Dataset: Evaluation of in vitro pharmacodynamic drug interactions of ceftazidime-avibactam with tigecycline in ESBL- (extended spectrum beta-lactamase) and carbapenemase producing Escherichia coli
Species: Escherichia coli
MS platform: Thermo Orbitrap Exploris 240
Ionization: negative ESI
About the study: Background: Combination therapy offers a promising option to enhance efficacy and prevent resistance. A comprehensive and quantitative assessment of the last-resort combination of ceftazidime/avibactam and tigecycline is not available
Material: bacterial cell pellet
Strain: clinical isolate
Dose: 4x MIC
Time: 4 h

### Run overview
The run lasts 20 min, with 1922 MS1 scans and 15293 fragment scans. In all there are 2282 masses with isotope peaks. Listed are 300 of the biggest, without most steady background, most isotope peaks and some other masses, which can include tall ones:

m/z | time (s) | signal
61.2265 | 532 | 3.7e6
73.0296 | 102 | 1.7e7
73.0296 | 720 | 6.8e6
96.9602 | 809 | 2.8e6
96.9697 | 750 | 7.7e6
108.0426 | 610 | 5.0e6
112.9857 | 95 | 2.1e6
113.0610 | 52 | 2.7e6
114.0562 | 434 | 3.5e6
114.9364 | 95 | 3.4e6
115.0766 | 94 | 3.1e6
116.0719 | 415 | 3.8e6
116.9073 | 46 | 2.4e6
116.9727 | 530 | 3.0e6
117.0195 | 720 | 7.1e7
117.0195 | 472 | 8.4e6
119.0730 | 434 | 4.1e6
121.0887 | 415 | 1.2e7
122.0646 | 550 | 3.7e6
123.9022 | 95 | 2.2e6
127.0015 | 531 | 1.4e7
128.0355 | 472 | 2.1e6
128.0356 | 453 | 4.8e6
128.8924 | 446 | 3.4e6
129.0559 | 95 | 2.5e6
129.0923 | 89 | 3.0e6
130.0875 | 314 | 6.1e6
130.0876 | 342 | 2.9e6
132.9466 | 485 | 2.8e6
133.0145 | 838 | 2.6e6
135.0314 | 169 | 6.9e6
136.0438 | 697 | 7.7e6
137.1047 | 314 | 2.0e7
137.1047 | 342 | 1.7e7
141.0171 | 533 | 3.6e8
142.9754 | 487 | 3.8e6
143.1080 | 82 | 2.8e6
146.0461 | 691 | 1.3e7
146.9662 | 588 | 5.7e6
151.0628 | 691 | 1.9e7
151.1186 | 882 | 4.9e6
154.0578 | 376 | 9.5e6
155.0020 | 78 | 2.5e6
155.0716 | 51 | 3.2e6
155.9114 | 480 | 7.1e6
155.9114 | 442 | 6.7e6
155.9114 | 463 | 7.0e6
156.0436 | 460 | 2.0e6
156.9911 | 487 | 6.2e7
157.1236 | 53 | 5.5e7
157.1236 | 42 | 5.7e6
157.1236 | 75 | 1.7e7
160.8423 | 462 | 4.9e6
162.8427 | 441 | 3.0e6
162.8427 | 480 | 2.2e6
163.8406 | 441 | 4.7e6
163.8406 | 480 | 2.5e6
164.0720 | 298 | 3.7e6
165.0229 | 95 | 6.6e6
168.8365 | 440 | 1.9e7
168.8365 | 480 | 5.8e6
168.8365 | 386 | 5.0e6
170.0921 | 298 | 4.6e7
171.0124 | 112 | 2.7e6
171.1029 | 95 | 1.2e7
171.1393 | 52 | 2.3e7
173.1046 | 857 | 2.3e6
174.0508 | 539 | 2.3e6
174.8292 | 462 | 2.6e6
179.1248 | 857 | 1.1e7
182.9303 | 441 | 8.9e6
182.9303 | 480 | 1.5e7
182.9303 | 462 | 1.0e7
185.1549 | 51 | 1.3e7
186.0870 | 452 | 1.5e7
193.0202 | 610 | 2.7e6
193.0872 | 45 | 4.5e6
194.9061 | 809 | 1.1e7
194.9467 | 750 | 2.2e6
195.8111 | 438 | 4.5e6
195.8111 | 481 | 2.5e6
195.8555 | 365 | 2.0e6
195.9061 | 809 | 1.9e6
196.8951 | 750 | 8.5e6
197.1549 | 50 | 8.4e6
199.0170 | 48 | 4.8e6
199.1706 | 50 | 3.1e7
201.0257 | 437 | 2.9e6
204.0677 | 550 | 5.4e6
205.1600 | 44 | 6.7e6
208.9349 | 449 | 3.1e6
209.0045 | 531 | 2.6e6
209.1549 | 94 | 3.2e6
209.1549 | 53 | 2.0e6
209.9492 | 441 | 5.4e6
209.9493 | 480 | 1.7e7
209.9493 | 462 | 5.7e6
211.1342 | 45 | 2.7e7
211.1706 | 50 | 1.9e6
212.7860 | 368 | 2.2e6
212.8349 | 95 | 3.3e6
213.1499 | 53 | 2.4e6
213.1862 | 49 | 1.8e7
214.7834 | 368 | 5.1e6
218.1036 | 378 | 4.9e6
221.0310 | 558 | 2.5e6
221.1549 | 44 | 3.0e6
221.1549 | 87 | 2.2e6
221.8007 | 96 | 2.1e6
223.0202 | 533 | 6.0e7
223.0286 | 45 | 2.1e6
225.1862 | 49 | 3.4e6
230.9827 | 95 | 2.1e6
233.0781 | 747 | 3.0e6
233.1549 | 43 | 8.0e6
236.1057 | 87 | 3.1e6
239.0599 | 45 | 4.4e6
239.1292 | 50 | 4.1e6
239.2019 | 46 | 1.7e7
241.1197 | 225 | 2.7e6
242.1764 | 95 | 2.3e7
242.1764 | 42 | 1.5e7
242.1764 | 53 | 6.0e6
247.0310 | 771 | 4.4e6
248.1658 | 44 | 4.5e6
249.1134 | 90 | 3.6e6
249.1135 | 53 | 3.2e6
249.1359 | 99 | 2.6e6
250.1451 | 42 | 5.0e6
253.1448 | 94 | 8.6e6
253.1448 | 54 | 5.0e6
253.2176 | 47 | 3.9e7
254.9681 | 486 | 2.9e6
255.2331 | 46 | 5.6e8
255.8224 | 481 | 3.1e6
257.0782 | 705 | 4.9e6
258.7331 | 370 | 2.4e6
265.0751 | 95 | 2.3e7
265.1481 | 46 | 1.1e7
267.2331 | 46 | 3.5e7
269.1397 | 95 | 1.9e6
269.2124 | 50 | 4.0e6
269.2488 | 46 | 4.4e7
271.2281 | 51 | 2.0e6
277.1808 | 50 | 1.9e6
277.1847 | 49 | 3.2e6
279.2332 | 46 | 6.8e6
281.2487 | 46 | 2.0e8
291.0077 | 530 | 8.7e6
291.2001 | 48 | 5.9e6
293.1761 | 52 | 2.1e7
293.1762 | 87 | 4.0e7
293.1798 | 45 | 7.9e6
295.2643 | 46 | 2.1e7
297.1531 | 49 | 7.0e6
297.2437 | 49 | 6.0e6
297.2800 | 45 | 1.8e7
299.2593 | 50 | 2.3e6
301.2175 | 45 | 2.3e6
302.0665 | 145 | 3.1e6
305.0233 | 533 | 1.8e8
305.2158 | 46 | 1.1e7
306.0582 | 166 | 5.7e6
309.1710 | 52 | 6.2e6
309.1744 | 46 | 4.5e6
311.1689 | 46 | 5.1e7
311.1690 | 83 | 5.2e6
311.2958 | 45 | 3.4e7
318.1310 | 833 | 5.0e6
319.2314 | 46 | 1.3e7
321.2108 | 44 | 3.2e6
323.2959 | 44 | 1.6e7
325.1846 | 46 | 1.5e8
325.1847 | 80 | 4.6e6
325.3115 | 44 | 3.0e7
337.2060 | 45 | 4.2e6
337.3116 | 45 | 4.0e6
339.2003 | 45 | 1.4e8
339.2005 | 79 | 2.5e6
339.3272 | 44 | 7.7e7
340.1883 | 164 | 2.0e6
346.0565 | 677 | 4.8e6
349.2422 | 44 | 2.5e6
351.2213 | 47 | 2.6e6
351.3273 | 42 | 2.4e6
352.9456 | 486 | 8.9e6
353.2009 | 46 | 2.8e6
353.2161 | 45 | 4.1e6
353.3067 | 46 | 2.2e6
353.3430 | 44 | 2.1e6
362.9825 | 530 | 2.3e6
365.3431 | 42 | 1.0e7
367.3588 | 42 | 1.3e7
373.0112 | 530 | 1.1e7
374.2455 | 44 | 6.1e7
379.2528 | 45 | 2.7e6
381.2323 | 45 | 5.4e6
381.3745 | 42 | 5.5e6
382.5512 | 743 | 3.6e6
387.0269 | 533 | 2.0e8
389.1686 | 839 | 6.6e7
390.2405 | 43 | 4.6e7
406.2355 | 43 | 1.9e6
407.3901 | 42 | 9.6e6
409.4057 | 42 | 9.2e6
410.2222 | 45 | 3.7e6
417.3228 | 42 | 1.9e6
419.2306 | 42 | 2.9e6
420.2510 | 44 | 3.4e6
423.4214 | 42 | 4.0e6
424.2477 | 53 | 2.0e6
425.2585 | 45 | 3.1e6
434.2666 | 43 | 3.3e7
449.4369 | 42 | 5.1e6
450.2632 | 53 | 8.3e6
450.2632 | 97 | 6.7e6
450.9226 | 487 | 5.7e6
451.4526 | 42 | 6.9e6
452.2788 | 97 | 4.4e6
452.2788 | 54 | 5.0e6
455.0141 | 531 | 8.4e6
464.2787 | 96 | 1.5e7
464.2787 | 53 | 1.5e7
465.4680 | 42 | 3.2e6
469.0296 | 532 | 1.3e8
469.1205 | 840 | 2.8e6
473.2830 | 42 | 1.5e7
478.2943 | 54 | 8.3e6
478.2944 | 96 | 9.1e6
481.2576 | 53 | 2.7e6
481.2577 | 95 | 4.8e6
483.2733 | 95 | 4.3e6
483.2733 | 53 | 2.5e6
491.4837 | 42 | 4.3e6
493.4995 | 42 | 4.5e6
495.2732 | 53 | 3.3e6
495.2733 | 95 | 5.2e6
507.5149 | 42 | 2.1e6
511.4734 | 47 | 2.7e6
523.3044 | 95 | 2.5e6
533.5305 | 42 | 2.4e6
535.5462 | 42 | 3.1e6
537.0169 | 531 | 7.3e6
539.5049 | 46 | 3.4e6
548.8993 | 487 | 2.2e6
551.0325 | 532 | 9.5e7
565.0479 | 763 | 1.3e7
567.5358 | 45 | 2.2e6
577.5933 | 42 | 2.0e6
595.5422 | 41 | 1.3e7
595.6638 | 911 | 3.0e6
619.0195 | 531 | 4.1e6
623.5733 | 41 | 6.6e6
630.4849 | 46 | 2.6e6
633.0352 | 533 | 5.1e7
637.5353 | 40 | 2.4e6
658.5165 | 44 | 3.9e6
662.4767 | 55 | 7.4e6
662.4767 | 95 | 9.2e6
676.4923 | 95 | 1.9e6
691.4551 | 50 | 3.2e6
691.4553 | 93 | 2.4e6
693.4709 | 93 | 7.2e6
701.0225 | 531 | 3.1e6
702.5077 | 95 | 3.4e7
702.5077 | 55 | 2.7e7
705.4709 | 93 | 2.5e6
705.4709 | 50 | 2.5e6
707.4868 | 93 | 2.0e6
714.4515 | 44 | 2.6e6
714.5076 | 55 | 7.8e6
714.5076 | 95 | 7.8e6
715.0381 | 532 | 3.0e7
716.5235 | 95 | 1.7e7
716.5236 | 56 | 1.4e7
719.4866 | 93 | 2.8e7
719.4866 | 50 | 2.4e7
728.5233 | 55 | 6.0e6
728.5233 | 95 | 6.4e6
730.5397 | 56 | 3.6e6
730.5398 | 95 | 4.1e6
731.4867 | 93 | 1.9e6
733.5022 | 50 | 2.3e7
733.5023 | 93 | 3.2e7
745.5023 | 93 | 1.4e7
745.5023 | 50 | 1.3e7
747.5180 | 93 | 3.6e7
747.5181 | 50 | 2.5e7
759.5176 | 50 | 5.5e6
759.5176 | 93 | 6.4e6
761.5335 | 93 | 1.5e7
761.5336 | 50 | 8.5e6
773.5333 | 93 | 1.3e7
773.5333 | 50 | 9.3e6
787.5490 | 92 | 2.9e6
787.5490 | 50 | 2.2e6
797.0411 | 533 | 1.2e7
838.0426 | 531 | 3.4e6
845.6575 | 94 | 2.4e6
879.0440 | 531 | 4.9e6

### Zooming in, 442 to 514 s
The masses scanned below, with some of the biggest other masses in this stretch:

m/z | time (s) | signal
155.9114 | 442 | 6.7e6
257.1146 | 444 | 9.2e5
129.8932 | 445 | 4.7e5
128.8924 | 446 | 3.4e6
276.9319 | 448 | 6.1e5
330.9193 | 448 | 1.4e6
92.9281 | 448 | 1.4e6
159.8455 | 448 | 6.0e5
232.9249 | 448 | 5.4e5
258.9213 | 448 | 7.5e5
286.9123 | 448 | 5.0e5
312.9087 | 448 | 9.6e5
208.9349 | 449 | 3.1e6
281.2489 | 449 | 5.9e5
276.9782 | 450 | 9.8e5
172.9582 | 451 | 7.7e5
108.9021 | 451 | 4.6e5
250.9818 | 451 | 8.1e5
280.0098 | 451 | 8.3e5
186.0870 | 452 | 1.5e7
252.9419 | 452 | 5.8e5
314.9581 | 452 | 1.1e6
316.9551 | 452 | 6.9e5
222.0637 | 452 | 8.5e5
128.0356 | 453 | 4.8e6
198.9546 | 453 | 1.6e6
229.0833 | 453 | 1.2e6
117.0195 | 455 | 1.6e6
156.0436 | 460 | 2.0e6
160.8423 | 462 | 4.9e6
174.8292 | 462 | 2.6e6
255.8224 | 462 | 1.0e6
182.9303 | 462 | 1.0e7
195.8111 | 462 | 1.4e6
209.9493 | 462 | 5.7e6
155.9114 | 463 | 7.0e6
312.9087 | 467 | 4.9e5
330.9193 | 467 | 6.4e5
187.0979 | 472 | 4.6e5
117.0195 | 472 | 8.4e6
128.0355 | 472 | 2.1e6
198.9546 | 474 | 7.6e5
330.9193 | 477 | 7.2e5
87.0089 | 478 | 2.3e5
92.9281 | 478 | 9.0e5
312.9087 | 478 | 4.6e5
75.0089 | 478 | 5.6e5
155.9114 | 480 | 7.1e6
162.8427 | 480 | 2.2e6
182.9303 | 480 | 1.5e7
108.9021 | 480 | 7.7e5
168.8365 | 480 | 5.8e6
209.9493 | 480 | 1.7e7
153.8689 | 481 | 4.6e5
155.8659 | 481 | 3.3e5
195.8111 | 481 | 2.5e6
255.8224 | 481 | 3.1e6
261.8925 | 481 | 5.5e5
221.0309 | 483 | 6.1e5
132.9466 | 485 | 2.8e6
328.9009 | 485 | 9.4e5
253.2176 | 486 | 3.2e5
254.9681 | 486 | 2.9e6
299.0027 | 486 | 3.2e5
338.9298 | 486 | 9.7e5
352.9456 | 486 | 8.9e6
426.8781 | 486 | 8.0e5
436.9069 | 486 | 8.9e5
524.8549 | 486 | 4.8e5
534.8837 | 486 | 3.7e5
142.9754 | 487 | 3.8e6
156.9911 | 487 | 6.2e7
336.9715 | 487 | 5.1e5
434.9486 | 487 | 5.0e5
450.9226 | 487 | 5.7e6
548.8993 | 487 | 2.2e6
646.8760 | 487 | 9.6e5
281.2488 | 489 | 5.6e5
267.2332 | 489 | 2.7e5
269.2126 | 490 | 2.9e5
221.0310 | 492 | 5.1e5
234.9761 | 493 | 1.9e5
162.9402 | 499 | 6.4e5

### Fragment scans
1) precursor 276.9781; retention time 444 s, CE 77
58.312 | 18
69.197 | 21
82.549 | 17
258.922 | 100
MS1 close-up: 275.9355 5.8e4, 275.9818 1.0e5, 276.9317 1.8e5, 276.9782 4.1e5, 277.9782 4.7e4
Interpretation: Reads as inorganic or metal-containing ion. This scan alone may not settle the call. Confidence 0.78.

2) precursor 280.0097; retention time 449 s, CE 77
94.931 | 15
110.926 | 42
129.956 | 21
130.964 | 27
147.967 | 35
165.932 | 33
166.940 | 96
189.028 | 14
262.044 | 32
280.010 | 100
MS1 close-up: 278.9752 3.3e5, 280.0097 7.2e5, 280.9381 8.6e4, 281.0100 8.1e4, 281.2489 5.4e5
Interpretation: Reads as inorganic or metal-containing ion. Confidence 0.80.

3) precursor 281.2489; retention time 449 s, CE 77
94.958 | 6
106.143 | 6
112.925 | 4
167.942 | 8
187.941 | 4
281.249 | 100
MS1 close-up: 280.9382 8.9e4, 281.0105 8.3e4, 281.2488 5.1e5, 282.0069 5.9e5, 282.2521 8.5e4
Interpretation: The ion is C18H33O2-.

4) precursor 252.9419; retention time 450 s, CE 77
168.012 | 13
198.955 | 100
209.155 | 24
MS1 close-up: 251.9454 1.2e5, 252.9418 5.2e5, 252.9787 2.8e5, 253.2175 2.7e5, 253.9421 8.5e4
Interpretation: Reads as inorganic or metal-containing ion. This scan alone may not settle the call. Confidence 0.78. The spectrum may be mixed.

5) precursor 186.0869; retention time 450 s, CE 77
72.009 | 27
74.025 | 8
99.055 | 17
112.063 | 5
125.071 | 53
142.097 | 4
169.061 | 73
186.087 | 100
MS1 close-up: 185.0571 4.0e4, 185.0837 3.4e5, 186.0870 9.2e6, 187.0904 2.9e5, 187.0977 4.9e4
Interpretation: Neutral losses: NH3 to 169.061.

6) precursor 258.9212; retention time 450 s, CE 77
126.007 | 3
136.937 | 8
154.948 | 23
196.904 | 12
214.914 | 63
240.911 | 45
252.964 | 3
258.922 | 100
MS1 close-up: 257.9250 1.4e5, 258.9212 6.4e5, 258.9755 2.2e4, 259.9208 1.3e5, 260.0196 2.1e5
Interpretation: Reads as inorganic or metal-containing ion. Confidence 0.80.

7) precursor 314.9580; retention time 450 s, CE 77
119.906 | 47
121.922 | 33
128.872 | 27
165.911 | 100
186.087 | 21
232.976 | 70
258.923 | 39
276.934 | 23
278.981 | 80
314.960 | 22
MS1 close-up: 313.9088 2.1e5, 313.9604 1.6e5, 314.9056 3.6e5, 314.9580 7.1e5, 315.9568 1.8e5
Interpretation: Reads as inorganic or metal-containing ion. Confidence 0.80.

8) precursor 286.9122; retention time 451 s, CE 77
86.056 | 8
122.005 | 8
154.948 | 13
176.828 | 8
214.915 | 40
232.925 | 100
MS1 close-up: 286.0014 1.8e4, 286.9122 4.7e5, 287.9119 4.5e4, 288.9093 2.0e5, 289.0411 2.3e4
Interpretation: Reads as inorganic or metal-containing ion. This scan alone may not settle the call. Confidence 0.78.

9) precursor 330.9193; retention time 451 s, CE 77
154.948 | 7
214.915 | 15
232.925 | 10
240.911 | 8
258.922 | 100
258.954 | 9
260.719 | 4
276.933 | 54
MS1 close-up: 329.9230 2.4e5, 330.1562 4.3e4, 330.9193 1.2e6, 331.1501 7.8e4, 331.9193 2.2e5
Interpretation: Reads as inorganic or metal-containing ion. Confidence 0.80.

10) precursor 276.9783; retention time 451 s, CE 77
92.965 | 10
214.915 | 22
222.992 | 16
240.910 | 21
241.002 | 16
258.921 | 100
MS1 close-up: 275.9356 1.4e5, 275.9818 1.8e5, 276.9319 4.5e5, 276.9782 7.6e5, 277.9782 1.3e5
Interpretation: Reads as inorganic or metal-containing ion. Confidence 0.80.

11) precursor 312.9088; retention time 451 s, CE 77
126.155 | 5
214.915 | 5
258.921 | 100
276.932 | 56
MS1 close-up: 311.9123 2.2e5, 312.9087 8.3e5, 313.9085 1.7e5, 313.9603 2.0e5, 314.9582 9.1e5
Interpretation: Likely silver adduct ion: AgC8H4N3O2S-. Confidence 0.55.

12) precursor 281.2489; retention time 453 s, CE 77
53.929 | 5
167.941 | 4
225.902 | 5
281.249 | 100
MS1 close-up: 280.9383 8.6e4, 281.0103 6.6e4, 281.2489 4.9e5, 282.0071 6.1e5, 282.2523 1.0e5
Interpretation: The ion is C18H33O2-.

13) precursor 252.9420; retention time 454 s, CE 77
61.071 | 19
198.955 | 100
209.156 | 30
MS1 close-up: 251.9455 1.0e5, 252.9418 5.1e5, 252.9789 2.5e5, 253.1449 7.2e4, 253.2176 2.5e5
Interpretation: Reads as inorganic or metal-containing ion. This scan alone may not settle the call. Confidence 0.78. The spectrum may be mixed.

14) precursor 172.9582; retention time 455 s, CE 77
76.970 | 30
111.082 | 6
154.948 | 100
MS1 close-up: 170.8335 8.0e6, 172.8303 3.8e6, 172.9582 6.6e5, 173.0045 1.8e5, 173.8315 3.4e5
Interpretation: Reads as inorganic or metal-containing ion. This scan alone may not settle the call. Confidence 0.78. The spectrum may be mixed.

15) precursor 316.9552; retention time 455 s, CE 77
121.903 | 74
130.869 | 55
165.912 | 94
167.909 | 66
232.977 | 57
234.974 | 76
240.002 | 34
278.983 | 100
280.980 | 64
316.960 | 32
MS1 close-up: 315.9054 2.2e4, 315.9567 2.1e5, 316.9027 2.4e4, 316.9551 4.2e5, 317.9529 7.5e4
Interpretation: Reads as inorganic or metal-containing ion. Confidence 0.80.

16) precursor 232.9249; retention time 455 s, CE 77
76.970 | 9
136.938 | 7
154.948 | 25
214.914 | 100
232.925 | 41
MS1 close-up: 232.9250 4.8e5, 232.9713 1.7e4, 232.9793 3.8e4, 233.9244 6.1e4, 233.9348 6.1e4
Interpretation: Reads as inorganic or metal-containing ion. Confidence 0.80.

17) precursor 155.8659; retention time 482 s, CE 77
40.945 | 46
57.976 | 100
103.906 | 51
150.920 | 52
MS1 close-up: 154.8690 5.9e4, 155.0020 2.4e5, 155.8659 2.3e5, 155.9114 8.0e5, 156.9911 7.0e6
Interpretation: Reads as inorganic or metal-containing ion. Confidence 0.65. The spectrum may be mixed.

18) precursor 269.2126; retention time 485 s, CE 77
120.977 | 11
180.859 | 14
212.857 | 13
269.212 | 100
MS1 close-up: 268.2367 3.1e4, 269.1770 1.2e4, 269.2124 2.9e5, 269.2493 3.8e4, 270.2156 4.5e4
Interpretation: Ion formula probably C16H29O3-.

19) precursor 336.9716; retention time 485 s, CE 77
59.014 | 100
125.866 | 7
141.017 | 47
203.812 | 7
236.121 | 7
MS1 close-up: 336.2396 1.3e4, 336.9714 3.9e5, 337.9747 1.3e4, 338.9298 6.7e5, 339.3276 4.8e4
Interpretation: Likely salt cluster ion: C8H12O8NaK2-. This scan alone may not settle the call. Confidence 0.77.

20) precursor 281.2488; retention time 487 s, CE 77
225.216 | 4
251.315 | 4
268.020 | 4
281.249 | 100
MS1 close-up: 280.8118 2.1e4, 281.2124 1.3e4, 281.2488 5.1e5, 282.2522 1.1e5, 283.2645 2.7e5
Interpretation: The ion is C18H33O2-.

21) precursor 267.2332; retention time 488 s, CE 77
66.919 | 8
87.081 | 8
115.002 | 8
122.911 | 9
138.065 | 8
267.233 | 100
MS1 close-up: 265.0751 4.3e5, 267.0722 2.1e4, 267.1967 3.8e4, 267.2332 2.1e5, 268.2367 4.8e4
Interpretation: Ion formula probably C17H31O2-.

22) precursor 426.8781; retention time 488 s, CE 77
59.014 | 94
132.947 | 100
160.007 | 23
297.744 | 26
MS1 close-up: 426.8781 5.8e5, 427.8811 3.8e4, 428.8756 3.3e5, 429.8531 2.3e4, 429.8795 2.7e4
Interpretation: Ion formula probably C16H6BrCl2O5-. This scan alone may not settle the call.

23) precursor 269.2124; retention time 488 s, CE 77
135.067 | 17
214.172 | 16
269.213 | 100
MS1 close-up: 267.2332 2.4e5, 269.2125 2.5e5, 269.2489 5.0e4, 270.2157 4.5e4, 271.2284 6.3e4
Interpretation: Ion formula probably C16H29O3-. This scan alone may not settle the call.

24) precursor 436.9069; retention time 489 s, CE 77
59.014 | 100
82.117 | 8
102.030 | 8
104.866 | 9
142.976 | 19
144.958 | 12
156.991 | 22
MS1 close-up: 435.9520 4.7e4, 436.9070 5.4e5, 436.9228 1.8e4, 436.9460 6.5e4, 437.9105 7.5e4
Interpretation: Appears at about the same time as scan 22, and together they fit one molecule, C16H6BrClO5, as [M+Cl]- there and [M+HCOO]- here. Going by this scan only: Likely salt cluster ion: C5H7O14PNa5-. Confidence 0.85.

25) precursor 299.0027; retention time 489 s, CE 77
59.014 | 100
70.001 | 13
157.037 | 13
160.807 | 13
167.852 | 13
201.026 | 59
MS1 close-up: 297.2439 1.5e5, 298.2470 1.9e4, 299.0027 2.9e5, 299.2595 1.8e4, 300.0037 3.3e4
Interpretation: Neutral losses: H3PO4 to 201.026.

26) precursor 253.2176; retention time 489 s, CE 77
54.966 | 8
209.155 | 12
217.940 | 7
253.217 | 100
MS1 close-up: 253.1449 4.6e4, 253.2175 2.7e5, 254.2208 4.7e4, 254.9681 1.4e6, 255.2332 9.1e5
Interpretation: Likely formula C16H30O2 ([M-H]-, ion C16H29O2-).

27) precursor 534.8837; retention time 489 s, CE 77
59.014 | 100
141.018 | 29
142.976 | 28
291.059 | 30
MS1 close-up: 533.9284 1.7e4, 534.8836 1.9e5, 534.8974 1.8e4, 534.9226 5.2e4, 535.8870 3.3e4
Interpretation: Likely salt cluster ion: C5H10O18P2Na5-. Confidence 0.82.

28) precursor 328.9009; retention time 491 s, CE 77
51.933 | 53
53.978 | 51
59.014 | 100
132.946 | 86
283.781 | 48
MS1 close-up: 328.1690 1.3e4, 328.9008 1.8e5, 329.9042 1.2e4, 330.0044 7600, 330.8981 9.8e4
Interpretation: Reads as inorganic or metal-containing ion. Confidence 0.65.

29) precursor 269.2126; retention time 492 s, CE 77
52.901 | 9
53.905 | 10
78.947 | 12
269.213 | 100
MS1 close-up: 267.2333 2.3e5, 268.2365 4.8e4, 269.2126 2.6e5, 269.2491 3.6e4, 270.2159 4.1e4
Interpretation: Ion formula probably C16H29O3-.

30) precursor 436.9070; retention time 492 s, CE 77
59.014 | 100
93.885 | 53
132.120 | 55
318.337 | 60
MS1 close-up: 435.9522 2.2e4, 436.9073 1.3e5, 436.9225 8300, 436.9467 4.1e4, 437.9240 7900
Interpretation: Comes out with scan 22, and the two masses fit one molecule, C16H6BrClO5, as [M+Cl]- there and [M+HCOO]- here. Without that clue: Likely salt cluster ion: C5H7O14PNa5-. This scan alone may not settle the call. Confidence 0.83.

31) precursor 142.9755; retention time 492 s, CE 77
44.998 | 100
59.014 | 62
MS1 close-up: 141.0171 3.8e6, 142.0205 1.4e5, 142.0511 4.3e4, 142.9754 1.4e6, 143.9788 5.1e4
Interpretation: Likely salt cluster ion: C3H4O4K-. This scan alone may not settle the call. Confidence 0.95.

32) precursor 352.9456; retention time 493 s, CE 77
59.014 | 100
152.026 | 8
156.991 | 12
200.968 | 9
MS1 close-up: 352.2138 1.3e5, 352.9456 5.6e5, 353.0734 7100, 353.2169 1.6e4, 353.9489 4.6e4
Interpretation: Ion formula probably C9H5O13S-. This scan alone may not settle the call.

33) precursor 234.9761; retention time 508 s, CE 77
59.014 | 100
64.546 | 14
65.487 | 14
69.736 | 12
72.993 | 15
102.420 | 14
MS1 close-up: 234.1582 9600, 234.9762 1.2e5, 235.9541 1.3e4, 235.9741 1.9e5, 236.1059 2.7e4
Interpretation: Reads as inorganic or metal-containing ion. This scan alone may not settle the call. Confidence 0.78.

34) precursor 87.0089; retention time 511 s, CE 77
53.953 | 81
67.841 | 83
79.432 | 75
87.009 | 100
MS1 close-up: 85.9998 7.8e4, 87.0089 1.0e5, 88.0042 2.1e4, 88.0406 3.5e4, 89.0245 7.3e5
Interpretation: Ion formula probably C3H3O3-. This scan alone may not settle the call. Much of the strong signal is not assigned to this ion.

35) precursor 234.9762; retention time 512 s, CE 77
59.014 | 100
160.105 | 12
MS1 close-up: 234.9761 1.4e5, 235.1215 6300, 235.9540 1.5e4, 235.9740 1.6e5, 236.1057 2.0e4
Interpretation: Reads as inorganic or metal-containing ion. This scan alone may not settle the call. Confidence 0.78.

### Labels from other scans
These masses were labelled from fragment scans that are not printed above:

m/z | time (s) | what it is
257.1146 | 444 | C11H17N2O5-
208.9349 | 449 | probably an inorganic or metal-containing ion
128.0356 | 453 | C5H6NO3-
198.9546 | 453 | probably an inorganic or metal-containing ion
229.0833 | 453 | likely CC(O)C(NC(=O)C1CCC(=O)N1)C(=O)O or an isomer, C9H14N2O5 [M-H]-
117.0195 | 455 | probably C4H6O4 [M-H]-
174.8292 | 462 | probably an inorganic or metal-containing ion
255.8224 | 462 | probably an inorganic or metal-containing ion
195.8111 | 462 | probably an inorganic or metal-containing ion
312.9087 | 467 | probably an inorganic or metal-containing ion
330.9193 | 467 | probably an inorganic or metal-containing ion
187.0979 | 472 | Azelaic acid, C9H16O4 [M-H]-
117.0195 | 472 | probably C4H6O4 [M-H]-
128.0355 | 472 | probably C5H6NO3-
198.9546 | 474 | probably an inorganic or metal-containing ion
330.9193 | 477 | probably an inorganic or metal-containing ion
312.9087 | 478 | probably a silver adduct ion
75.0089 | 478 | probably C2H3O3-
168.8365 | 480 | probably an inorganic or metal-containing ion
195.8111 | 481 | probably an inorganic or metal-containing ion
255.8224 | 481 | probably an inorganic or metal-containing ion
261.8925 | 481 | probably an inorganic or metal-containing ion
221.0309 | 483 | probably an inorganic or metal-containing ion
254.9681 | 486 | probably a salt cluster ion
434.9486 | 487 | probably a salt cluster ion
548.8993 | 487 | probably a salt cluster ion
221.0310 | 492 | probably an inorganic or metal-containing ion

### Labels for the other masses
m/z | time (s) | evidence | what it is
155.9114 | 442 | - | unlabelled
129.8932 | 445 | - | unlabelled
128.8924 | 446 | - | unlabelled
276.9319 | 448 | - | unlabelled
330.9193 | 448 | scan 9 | probably an inorganic or metal-containing ion
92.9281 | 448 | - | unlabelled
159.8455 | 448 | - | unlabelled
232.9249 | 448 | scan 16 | probably an inorganic or metal-containing ion
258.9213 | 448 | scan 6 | probably an inorganic or metal-containing ion
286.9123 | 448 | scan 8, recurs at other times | probably an inorganic or metal-containing ion (perhaps background, or a peak's tail)
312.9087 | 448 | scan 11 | probably a silver adduct ion
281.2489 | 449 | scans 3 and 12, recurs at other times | probably C18H33O2- (perhaps background, or a peak's tail)
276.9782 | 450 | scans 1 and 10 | probably an inorganic or metal-containing ion
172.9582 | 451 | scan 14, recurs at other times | probably an inorganic or metal-containing ion (perhaps background, or a peak's tail)
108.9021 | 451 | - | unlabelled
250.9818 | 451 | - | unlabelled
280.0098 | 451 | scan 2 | probably an inorganic or metal-containing ion
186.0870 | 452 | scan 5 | unlabelled
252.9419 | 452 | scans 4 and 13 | probably an inorganic or metal-containing ion
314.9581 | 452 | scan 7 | probably an inorganic or metal-containing ion
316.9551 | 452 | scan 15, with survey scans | probably an isotope peak of 314.9581
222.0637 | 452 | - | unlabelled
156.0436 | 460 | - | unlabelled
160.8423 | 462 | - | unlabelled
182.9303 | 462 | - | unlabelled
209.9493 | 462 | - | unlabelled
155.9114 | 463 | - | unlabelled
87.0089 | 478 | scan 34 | tentatively C3H3O3- (the spectrum may be mixed)
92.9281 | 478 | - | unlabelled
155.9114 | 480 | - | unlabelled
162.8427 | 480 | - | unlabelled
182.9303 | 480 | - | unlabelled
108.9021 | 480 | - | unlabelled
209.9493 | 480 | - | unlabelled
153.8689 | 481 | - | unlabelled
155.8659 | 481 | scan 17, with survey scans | probably an isotope peak of 153.8689
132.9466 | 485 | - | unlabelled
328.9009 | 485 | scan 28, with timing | probably [M+Cl]- of the molecule that gives 352.9456 (tentatively C7H2O11S)
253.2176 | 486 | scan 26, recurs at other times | probably C16H30O2 [M-H]- (perhaps background, or a peak's tail)
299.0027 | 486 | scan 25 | unlabelled
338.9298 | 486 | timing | probably [M+HCOO]- of the molecule that gives 352.9456 (tentatively C7H2O11S)
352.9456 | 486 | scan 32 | tentatively C9H5O13S-, which with 338.9298 and 328.9009 fits [M+CH3COO]- of C7H2O11S
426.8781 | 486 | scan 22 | tentatively C16H6BrCl2O5-, which with 436.9069 and 450.9226 fits [M+Cl]- of C16H6BrClO5
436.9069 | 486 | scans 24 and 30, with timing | probably [M+HCOO]- of the molecule that gives 426.8781 (tentatively C16H6BrClO5)
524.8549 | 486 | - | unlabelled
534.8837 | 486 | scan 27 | probably a salt cluster ion
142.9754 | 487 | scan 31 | probably a salt cluster ion
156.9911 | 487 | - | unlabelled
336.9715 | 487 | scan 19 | probably a salt cluster ion
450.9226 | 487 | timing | probably [M+CH3COO]- of the molecule that gives 426.8781 (tentatively C16H6BrClO5)
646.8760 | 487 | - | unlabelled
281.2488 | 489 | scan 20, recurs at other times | probably C18H33O2- (perhaps background, or a peak's tail)
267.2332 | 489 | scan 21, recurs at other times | tentatively C17H31O2- (perhaps background, or a peak's tail)
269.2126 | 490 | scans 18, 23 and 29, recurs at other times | tentatively C16H29O3- (perhaps background, or a peak's tail)
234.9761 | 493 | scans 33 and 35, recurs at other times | probably an inorganic or metal-containing ion (perhaps background, or a peak's tail)
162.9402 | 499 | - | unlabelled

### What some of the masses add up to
- At 486 s, 3 masses probably come from one molecule, C7H2O11S: 352.9456 [M+CH3COO]-, 338.9298 [M+HCOO]- and 328.9009 [M+Cl]-.
- At 486 s, 3 masses probably come from one molecule, C16H6BrClO5: 426.8781 [M+Cl]-, 436.9069 [M+HCOO]- and 450.9226 [M+CH3COO]-.